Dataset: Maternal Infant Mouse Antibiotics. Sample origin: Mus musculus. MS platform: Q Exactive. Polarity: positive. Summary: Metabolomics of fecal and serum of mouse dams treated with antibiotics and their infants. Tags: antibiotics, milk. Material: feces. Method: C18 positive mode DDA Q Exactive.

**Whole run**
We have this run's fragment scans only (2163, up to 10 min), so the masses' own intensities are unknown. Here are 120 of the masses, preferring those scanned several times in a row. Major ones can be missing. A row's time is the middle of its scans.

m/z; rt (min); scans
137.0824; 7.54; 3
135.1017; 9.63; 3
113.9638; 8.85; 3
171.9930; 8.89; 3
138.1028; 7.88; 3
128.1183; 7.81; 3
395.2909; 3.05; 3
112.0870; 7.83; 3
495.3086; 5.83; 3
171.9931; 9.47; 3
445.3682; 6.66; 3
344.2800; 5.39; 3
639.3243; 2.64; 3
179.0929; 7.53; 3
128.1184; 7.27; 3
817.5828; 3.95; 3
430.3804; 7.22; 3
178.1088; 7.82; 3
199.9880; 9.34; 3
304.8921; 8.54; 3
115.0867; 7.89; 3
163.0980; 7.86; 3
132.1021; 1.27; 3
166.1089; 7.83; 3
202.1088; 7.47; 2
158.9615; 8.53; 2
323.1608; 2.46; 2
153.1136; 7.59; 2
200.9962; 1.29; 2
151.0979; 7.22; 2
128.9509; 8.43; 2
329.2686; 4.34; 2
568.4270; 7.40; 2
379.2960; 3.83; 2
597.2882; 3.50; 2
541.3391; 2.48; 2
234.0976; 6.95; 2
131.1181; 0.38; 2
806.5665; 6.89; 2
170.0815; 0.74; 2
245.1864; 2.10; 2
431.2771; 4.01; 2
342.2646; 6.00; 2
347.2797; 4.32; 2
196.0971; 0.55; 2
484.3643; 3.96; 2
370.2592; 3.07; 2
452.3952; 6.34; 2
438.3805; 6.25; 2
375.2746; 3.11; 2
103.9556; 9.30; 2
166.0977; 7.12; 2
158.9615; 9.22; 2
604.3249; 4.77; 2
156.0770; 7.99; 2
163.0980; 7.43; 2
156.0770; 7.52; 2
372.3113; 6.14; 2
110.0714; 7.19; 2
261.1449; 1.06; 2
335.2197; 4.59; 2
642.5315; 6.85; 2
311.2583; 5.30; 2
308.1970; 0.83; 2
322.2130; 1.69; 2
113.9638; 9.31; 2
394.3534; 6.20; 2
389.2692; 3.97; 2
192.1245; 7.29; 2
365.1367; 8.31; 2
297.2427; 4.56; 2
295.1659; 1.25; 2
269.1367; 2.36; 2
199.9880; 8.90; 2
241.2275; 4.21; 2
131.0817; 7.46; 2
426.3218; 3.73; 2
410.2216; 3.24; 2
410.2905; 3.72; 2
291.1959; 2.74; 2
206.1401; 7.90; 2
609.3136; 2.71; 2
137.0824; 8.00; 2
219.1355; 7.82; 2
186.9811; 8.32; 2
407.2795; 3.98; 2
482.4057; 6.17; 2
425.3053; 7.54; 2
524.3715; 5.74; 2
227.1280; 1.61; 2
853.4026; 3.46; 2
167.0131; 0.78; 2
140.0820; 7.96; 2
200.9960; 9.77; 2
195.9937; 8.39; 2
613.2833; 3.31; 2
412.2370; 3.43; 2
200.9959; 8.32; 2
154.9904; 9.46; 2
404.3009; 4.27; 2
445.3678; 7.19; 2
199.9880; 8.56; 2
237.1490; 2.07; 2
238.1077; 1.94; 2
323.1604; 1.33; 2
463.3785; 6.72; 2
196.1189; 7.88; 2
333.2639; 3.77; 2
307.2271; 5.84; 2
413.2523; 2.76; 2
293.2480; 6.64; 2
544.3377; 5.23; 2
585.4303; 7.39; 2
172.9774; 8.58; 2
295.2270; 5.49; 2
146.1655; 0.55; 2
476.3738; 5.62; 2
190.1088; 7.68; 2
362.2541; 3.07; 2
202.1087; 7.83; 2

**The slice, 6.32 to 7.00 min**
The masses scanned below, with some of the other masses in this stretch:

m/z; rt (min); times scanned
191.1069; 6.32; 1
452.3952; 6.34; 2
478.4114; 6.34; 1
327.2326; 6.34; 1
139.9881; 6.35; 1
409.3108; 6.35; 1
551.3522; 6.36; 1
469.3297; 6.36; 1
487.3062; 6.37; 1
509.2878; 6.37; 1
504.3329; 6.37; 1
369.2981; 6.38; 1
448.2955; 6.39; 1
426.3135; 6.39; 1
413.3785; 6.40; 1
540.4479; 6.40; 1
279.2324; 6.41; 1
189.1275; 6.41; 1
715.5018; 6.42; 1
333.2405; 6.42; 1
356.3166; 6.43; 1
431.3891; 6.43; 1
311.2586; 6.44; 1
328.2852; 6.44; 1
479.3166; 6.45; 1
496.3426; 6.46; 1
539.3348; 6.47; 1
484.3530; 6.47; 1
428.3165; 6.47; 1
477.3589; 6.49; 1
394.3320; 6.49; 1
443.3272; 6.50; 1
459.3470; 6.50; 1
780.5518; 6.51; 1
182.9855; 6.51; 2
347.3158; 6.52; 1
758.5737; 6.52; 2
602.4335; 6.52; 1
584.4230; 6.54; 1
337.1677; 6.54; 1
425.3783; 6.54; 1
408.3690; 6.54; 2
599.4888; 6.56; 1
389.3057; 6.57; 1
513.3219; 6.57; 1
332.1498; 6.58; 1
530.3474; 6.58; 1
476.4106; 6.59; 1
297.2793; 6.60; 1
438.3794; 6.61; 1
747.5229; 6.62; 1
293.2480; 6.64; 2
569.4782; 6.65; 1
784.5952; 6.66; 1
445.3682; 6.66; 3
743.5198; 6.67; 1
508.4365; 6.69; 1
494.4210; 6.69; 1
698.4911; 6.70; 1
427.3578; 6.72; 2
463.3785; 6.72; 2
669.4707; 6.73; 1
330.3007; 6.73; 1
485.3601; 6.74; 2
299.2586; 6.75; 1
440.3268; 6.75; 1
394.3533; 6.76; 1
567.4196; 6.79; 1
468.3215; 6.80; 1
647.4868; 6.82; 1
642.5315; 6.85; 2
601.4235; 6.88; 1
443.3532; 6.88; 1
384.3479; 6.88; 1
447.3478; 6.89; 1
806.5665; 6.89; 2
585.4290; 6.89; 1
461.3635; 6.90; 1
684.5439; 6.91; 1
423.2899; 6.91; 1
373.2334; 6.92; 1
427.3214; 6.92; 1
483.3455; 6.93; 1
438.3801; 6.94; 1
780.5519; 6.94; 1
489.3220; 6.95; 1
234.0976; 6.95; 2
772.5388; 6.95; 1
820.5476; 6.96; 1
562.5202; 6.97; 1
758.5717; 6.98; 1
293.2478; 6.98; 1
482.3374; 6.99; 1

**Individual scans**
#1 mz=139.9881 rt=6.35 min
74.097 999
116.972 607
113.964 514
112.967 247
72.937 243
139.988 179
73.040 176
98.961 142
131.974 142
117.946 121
Reads as inorganic or metal-containing ion. This scan alone may not settle the call.

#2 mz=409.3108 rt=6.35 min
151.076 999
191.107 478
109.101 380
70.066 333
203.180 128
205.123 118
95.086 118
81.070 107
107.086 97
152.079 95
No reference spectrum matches. No formula scored well. By mass alone: 151.076 C9H11O2+, 109.101 C8H13+, 107.086 C8H11+, 95.086 C7H11+, 81.070 C6H9+, 70.066 C4H8N+.

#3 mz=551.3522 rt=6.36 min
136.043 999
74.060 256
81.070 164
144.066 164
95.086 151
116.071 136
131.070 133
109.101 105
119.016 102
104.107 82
Best ion formula, uncertain: C30H51N2O5S+.
Peak assignments:
- 144.066 C6H10NO3+
- 136.043 C4H10NO2S+
- 131.070 C6H11O3+
- 119.016 C4H7O2S+
- 116.071 C5H10NO2+
- 109.101 C8H13+
- 104.107 C5H14NO+
- 95.086 C7H11+
- 81.070 C6H9+
- 74.060 C3H8NO+

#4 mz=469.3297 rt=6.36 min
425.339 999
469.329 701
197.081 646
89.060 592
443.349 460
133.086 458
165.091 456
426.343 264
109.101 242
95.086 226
Ion C28H46NaO4+, likely [M+Na]+ of C28H46O4; structure open.
Peak assignments:
- 469.329 C28H46NaO4+ (precursor)
- 425.339 C27H46NaO2+ loss of CO2
- 197.081 C10H13O4+
- 165.091 C10H13O2+
- 109.101 C8H13+
- 95.086 C7H11+

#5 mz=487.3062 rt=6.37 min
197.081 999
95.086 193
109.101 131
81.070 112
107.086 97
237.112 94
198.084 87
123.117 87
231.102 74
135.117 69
Composition C29H43O6+; not identified further. Class: Prenol lipids.
Peak assignments:
- 237.112 C13H17O4+
- 231.102 C14H15O3+
- 197.081 C10H13O4+
- 135.117 C10H15+
- 123.117 C9H15+
- 109.101 C8H13+
- 107.086 C8H11+
- 95.086 C7H11+
- 81.070 C6H9+

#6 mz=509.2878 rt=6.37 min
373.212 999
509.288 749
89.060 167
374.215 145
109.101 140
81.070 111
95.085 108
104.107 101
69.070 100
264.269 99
Composition C29H42NaO6+; not identified further. This ion alone may not settle the call.

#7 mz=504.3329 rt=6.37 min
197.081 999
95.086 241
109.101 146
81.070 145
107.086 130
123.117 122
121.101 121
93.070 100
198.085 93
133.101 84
Composition C29H46NO6+; not identified further.
Peak assignments:
- 197.081 C10H13O4+
- 133.101 C10H13+
- 123.117 C9H15+
- 109.101 C8H13+
- 107.086 C8H11+
- 95.086 C7H11+
- 93.070 C7H9+
- 81.070 C6H9+

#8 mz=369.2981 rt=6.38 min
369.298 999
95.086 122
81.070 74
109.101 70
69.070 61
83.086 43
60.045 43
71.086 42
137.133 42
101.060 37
Ion C20H42NaO4+, likely [M+Na]+ of C20H42O4; structure open. This ion alone may not settle the call.
Peak assignments:
- 369.298 C20H42NaO4+ (precursor)
- 137.133 C10H17+
- 109.101 C8H13+
- 101.060 C5H9O2+
- 95.086 C7H11+
- 83.086 C6H11+
- 81.070 C6H9+
- 71.086 C5H11+
- 69.070 C5H9+

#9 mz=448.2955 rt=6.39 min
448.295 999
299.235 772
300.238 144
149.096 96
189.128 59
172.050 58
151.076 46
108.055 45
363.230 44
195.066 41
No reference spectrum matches. No formula scored well. By mass alone: 151.076 C9H11O2+, 149.096 C10H13O+.

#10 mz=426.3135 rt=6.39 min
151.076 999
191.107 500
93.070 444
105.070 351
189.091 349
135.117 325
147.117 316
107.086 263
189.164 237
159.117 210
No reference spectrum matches. Ranked ion formulas (unconfirmed): C24H45NO3P+, score 0.44. By mass alone: 159.117 C12H15+, 151.076 C9H11O2+, 147.117 C11H15+, 135.117 C10H15+, 107.086 C8H11+, 105.070 C8H9+, 93.070 C7H9+.

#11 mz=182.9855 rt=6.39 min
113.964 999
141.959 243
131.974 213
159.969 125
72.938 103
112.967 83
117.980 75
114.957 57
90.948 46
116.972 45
Reads as inorganic or metal-containing ion.

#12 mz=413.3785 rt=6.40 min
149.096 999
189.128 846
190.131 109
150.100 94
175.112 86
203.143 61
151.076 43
Tentatively alpha-Tocopherol, Cc1c(C)c2c(c(C)c1O)CCC(C)(CCCC(C)CCCC(C)CCCC(C)C)O2 or a related isomer (C29H50O2, [M+H-H2O]+). Class: Prenol lipids.
Peak assignments:
- 203.143 C14H19O+
- 189.128 C13H17O+
- 175.112 C12H15O+
- 149.096 C10H13O+

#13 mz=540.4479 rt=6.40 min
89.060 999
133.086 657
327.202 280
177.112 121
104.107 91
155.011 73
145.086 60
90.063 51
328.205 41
Tentatively CCCCCCCCCCCCCCOCCOCCOCCOCCOCCOCCOCCO or a related isomer (C28H58O8, [M+NH4]+). Class: Organooxygen compounds.
Peak assignments:
- 327.202 C14H31O8+
- 145.086 C7H13O3+

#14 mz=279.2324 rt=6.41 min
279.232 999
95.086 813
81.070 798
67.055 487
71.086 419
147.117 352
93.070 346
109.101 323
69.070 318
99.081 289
Composition C18H31O2+; not identified further.
Peak assignments:
- 279.232 C18H31O2+ (precursor)
- 147.117 C11H15+ loss of C7H16O2
- 109.101 C8H13+ loss of C10H18O2
- 99.081 C6H11O+ loss of C12H20O
- 95.086 C7H11+ loss of C11H20O2
- 93.070 C7H9+ loss of C11H22O2
- 81.070 C6H9+ loss of C12H22O2
- 71.086 C5H11+
- 69.070 C5H9+
- 67.055 C5H7+

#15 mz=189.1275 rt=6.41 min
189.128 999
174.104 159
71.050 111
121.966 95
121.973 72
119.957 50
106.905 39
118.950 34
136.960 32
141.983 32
Best ion formula, uncertain: C13H17O+. This scan alone may not settle the call.

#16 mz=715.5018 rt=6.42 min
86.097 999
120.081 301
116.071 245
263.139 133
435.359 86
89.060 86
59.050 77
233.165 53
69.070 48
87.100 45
Ion C40H67N4O7+, likely [M+H]+ of C40H66N4O7; structure open. Class: Polypeptides.
Peak assignments:
- 435.359 C26H47N2O3+
- 263.139 C14H19N2O3+
- 233.165 C14H21N2O+
- 120.081 C8H10N+
- 116.071 C5H10NO2+
- 86.097 C5H12N+
- 69.070 C5H9+
- 59.050 C3H7O+

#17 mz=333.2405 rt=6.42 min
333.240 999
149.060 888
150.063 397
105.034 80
Composition C19H34NaO3+; not identified further. This ion alone may not settle the call.

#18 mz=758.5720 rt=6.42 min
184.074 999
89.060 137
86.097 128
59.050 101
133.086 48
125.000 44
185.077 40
Level 3: PC 34:2 | C42H80NO8P | [M+H]+. Sum composition; the individual chains are not resolved.
Peak assignments:
- 184.074 C5H15NO4P+
- 125.000 C2H6O4P+
- 86.097 C5H12N+
- 59.050 C3H7O+

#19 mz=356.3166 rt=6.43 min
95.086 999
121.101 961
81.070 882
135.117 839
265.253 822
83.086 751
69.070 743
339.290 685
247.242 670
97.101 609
Composition C21H42NO3+; not identified further.
Peak assignments:
- 339.290 C21H39O3+ loss of NH3
- 265.253 C18H33O+ loss of C3H9NO2
- 247.242 C18H31+
- 135.117 C10H15+
- 97.101 C7H13+
- 95.086 C7H11+
- 83.086 C6H11+
- 81.070 C6H9+
- 69.070 C5H9+

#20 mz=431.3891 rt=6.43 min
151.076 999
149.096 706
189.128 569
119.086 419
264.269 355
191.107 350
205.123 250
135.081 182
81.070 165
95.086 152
Tentatively alpha-Tocopherol, Cc1c(C)c2c(c(C)c1O)CCC(C)(CCCC(C)CCCC(C)CCCC(C)C)O2 or a related isomer (C29H50O2, [M+H]+).
Chance of each structure for C29H50O2 [M+H]+:
- 0.25 alpha-Tocopherol, Cc1c(C)c2c(c(C)c1O)CCC(C)(CCCC(C)CCCC(C)CCCC(C)C)O2
- 0.04 Cc1c(C)c2c(c(C)c1O)C(C)C(C)(CCCC(C)CCCC(C)CCCC(C)C)O2 (in silico)
- 0.04 C=C(c1c(C)c(O)c(C)c(C)c1O)C(C)CCCC(C)CCCC(C)CCCC(C)C
- 0.67 other
Peak assignments:
- 205.123 C13H17O2+
- 191.107 C12H15O2+
- 189.128 C13H17O+
- 151.076 C9H11O2+
- 149.096 C10H13O+
- 135.081 C9H11O+
- 119.086 C9H11+
- 95.086 C7H11+
- 81.070 C6H9+

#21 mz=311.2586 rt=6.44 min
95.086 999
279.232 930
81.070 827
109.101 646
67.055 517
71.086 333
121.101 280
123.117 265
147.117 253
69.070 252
Composition C19H35O3+; not identified further. Class: Fatty Acyls.
Peak assignments:
- 279.232 C18H31O2+ loss of CH4O
- 147.117 C11H15+
- 123.117 C9H15+ loss of C10H20O3
- 109.101 C8H13+
- 95.086 C7H11+
- 81.070 C6H9+
- 71.086 C5H11+
- 69.070 C5H9+
- 67.055 C5H7+

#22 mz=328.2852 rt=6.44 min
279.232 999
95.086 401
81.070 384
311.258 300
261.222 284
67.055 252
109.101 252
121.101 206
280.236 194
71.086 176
Tentatively the lipid FA 18:2;O methyl ester (C19H34O3, [M+NH4]+).
Peak assignments:
- 311.258 C19H35O3+ loss of NH3
- 279.232 C18H31O2+
- 261.222 C18H29O+
- 109.101 C8H13+
- 95.086 C7H11+
- 81.070 C6H9+
- 71.086 C5H11+
- 67.055 C5H7+

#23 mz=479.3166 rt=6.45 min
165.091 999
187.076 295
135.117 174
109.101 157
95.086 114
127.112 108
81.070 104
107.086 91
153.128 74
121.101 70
Best ion formula, uncertain: C31H43O4+. This ion alone may not settle the call.
Peak assignments:
- 187.076 C12H11O2+
- 165.091 C10H13O2+
- 153.128 C10H17O+
- 135.117 C10H15+
- 127.112 C8H15O+
- 109.101 C8H13+
- 107.086 C8H11+
- 95.086 C7H11+
- 81.070 C6H9+

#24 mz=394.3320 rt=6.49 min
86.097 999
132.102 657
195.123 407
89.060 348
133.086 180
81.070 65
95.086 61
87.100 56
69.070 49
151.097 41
Ion C24H44NO3+, likely [M+H]+ of C24H43NO3; structure open. Class: Carboxylic acids and derivatives.
Peak assignments:
- 132.102 C6H14NO2+
- 95.086 C7H11+
- 86.097 C5H12N+
- 81.070 C6H9+
- 69.070 C5H9+

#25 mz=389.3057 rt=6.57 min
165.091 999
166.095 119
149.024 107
Composition C25H41O3+; not identified further. Class: Benzopyrans.
Peak assignments:
- 165.091 C10H13O2+
- 149.024 C8H5O3+

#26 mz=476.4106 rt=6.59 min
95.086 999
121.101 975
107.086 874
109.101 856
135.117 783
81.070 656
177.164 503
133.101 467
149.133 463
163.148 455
Ion C30H54NO3+, likely [M+NH4]+ of C30H50O3; structure open. Class: Prenol lipids.
Peak assignments:
- 177.164 C13H21+
- 163.148 C12H19+
- 149.133 C11H17+
- 135.117 C10H15+
- 133.101 C10H13+
- 109.101 C8H13+
- 107.086 C8H11+
- 95.086 C7H11+
- 81.070 C6H9+

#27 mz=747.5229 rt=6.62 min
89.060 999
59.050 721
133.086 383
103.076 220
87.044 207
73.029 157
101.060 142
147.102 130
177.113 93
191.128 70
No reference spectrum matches. No formula scored well. By mass alone: 147.102 C7H15O3+, 133.086 C6H13O3+, 103.076 C5H11O2+, 101.060 C5H9O2+, 89.060 C4H9O2+, 87.044 C4H7O2+, 73.029 C3H5O2+, 59.050 C3H7O+.

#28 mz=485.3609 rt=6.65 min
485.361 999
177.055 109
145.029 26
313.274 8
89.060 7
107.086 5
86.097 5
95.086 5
Ion C29H50NaO4+, likely [M+Na]+ of C29H50O4; structure open. Class: Prenol lipids. This ion alone may not settle the call.
Peak assignments:
- 485.361 C29H50NaO4+ (precursor)
- 313.274 C19H37O3+ loss of C10H13NaO
- 177.055 C10H9O3+
- 145.029 C9H5O2+
- 107.086 C8H11+
- 95.086 C7H11+

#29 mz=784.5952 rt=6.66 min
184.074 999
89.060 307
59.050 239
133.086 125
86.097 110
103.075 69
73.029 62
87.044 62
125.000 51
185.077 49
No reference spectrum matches. No formula scored well. By mass alone: 133.086 C6H13O3+, 103.075 C5H11O2+, 89.060 C4H9O2+, 87.044 C4H7O2+, 86.097 C5H12N+, 73.029 C3H5O2+, 59.050 C3H7O+.

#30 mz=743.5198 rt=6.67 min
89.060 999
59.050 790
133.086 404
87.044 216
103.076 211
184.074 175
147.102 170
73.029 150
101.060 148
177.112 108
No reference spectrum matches. No formula scored well. By mass alone: 147.102 C7H15O3+, 133.086 C6H13O3+, 103.076 C5H11O2+, 101.060 C5H9O2+, 89.060 C4H9O2+, 87.044 C4H7O2+, 73.029 C3H5O2+, 59.050 C3H7O+.

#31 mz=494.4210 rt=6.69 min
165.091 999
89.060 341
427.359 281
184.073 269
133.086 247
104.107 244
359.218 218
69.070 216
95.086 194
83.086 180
Composition C30H56NO4+; not identified further. Class: Prenol lipids.
Peak assignments:
- 427.359 C29H47O2+
- 165.091 C10H13O2+
- 95.086 C7H11+
- 83.086 C6H11+
- 69.070 C5H9+

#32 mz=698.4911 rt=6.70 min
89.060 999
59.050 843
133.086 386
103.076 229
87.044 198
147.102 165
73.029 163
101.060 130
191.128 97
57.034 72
Best ion formula, uncertain: C42H69NO5P+. This ion alone may not settle the call.
Peak assignments:
- 103.076 C5H11O2+
- 101.060 C5H9O2+
- 87.044 C4H7O2+
- 73.029 C3H5O2+
- 59.050 C3H7O+
- 57.034 C3H5O+

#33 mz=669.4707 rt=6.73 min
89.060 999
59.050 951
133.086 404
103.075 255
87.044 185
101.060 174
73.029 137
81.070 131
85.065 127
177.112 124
Best ion formula, uncertain: C39H66NaO7+. This spectrum alone may not be enough to confirm it.
Peak assignments:
- 103.075 C5H11O2+
- 101.060 C5H9O2+
- 87.044 C4H7O2+
- 85.065 C5H9O+
- 81.070 C6H9+
- 73.029 C3H5O2+
- 59.050 C3H7O+

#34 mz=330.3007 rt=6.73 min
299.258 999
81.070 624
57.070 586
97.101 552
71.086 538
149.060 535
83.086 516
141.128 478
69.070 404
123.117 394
Composition C19H40NO3+; not identified further.
Peak assignments:
- 299.258 C18H35O3+ loss of CH5N
- 141.128 C9H17O+ loss of C10H23NO2
- 123.117 C9H15+
- 97.101 C7H13+
- 83.086 C6H11+
- 81.070 C6H9+
- 71.086 C5H11+
- 69.070 C5H9+
- 57.070 C4H9+

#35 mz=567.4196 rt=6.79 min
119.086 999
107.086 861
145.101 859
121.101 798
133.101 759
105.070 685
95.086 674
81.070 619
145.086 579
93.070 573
Composition C40H55O2+; not identified further. Class: Prenol lipids.
Peak assignments:
- 145.101 C11H13+
- 133.101 C10H13+
- 119.086 C9H11+
- 107.086 C8H11+
- 105.070 C8H9+
- 95.086 C7H11+
- 93.070 C7H9+
- 81.070 C6H9+

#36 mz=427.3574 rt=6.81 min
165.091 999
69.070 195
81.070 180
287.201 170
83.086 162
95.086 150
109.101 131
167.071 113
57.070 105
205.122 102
Best ion formula, uncertain: C29H47O2+.
Peak assignments:
- 287.201 C19H27O2+ loss of C10H20
- 205.122 C13H17O2+
- 165.091 C10H13O2+
- 109.101 C8H13+
- 95.086 C7H11+
- 83.086 C6H11+
- 81.070 C6H9+
- 69.070 C5H9+
- 57.070 C4H9+

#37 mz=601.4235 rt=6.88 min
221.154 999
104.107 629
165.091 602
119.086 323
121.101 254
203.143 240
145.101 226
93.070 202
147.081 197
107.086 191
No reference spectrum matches. No formula scored well. By mass alone: 165.091 C10H13O2+, 145.101 C11H13+, 119.086 C9H11+, 107.086 C8H11+, 104.107 C5H14NO+, 93.070 C7H9+.

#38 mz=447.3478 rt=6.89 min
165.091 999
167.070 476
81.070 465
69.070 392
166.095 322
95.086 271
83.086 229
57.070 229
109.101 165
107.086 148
Composition C28H47O4+; not identified further.
Peak assignments:
- 167.070 C9H11O3+
- 165.091 C10H13O2+
- 109.101 C8H13+
- 107.086 C8H11+
- 95.086 C7H11+
- 83.086 C6H11+
- 81.070 C6H9+
- 69.070 C5H9+
- 57.070 C4H9+

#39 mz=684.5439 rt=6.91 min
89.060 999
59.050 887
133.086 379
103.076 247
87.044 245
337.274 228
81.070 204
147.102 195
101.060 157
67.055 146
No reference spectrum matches. Ranked ion formulas (unconfirmed): C39H74NO8+, score 0.32. By mass alone: 147.102 C7H15O3+, 133.086 C6H13O3+, 103.076 C5H11O2+, 101.060 C5H9O2+, 89.060 C4H9O2+, 87.044 C4H7O2+, 81.070 C6H9+, 67.055 C5H7+, 59.050 C3H7O+.

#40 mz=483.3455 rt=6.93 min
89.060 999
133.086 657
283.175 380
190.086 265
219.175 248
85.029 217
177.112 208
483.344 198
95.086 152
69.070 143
Composition C29H48NaO4+; not identified further. Class: Prenol lipids. This ion alone may not settle the call.
Peak assignments:
- 483.344 C29H48NaO4+ (precursor)
- 219.175 C15H23O+
- 95.086 C7H11+
- 85.029 C4H5O2+
- 69.070 C5H9+

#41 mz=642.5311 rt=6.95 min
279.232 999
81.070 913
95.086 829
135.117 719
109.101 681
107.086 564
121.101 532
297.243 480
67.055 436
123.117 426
Best ion formula, uncertain: C37H72NO7+.
Peak assignments:
- 297.243 C18H33O3+
- 279.232 C18H31O2+
- 135.117 C10H15+
- 123.117 C9H15+
- 109.101 C8H13+
- 107.086 C8H11+
- 95.086 C7H11+
- 81.070 C6H9+
- 67.055 C5H7+

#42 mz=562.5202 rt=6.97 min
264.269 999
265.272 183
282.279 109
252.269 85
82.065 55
ceramide; Cer 18:1;O2/18:2; C36H67NO3; [M+H]+.
Peak assignments:
- 282.279 C18H36NO+
- 264.269 C18H34N+
- 252.269 C17H34N+
- 82.065 C5H8N+

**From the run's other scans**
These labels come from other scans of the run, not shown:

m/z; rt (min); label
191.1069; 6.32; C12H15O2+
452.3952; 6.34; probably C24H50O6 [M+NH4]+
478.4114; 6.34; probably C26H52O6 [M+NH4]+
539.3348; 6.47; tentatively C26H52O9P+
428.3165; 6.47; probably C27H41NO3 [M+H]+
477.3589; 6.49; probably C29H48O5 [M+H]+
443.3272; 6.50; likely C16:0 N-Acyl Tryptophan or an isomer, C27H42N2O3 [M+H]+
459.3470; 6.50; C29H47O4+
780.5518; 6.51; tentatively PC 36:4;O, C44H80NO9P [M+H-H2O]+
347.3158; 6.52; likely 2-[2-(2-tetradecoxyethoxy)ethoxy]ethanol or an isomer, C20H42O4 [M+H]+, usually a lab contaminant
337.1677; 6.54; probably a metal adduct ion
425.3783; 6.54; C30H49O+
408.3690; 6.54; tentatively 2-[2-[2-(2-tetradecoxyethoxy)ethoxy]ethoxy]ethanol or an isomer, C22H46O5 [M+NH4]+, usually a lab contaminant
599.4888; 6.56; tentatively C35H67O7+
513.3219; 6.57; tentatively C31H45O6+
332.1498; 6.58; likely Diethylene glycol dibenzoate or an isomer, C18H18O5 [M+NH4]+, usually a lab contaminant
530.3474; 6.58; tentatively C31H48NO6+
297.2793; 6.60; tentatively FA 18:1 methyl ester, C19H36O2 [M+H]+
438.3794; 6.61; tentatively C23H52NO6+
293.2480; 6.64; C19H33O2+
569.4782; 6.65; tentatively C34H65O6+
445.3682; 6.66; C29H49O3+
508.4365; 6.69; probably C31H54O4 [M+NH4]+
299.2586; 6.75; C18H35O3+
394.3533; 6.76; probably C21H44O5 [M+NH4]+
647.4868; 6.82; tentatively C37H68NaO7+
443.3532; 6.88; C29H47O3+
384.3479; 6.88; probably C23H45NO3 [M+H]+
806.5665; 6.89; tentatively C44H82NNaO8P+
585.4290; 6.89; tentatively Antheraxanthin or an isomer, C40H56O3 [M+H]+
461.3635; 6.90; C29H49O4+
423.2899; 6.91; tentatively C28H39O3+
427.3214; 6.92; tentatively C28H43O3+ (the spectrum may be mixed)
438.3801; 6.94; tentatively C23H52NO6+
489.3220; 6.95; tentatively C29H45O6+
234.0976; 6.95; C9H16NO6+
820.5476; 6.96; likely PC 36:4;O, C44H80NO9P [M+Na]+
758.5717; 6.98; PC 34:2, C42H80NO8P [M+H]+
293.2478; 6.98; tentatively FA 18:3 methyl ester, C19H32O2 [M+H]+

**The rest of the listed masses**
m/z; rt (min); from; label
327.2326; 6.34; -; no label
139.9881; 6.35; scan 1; probably an inorganic or metal-containing ion
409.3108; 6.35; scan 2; no label
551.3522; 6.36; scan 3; tentatively C30H51N2O5S+
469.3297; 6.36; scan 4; probably C28H46O4 [M+Na]+
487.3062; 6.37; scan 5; C29H43O6+
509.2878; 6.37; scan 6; probably C29H42NaO6+
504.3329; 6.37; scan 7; C29H46NO6+
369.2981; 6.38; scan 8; probably C20H42O4 [M+Na]+
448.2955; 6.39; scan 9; no label
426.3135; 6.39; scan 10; no label
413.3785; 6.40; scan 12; tentatively alpha-Tocopherol or an isomer, C29H50O2 [M+H-H2O]+
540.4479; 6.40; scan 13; tentatively CCCCCCCCCCCCCCOCCOCCOCCOCCOCCOCCOCCO or an isomer, C28H58O8 [M+NH4]+, usually a lab contaminant
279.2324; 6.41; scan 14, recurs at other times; C18H31O2+ (perhaps background, or a peak's tail)
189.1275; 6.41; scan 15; tentatively C13H17O+
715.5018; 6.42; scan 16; probably C40H66N4O7 [M+H]+
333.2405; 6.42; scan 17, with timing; probably [M+Na]+ of the molecule that gives 328.2852 (tentatively FA 18:2;O methyl ester)
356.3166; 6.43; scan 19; C21H42NO3+
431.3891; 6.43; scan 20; tentatively alpha-Tocopherol or an isomer, C29H50O2 [M+H]+
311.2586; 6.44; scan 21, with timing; probably [M+H]+ of the molecule that gives 328.2852 (tentatively FA 18:2;O methyl ester)
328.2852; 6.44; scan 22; tentatively FA 18:2;O methyl ester, C19H34O3 [M+NH4]+
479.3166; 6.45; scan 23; tentatively C31H43O4+
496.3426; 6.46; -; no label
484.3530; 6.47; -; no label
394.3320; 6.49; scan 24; probably C24H43NO3 [M+H]+
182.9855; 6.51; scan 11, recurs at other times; probably an inorganic or metal-containing ion (perhaps background, or a peak's tail)
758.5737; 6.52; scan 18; PC 34:2, C42H80NO8P [M+H]+
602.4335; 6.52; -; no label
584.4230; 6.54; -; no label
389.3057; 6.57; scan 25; C25H41O3+
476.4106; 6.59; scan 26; probably C30H50O3 [M+NH4]+
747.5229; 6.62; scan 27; no label
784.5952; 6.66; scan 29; no label
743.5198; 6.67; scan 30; no label
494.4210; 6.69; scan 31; C30H56NO4+
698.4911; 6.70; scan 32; tentatively C42H69NO5P+
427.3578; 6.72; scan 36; tentatively C29H47O2+
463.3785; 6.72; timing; probably [M+H]+ of the molecule that gives 485.3601 (C29H50O4)
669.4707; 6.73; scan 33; tentatively C39H66NaO7+
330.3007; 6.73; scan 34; C19H40NO3+
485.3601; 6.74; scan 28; probably C29H50O4 [M+Na]+
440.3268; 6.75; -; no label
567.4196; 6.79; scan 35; C40H55O2+
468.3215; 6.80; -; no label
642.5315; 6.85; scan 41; tentatively C37H72NO7+
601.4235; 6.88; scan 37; no label
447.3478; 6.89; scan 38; C28H47O4+
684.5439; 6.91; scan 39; no label
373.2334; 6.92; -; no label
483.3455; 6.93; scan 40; probably C29H48NaO4+
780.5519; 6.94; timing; probably [M+Na]+ of the molecule that gives 758.5717 (PC 34:2)
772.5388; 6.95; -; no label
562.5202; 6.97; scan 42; Cer 18:1;O2/18:2, C36H67NO3 [M+H]+
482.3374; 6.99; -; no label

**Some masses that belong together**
- At 6.44 min, 3 masses probably come from one molecule, tentatively FA 18:2;O methyl ester (C19H34O3): 328.2852 [M+NH4]+, 311.2586 [M+H]+ and 333.2405 [M+Na]+.
- At 6.74 min, 2 masses probably come from one molecule, C29H50O4: 485.3601 [M+Na]+ and 463.3785 [M+H]+.
- At 6.98 min, 2 masses probably come from one molecule, PC 34:2 (C42H80NO8P): 758.5717 [M+H]+ and 780.5519 [M+Na]+.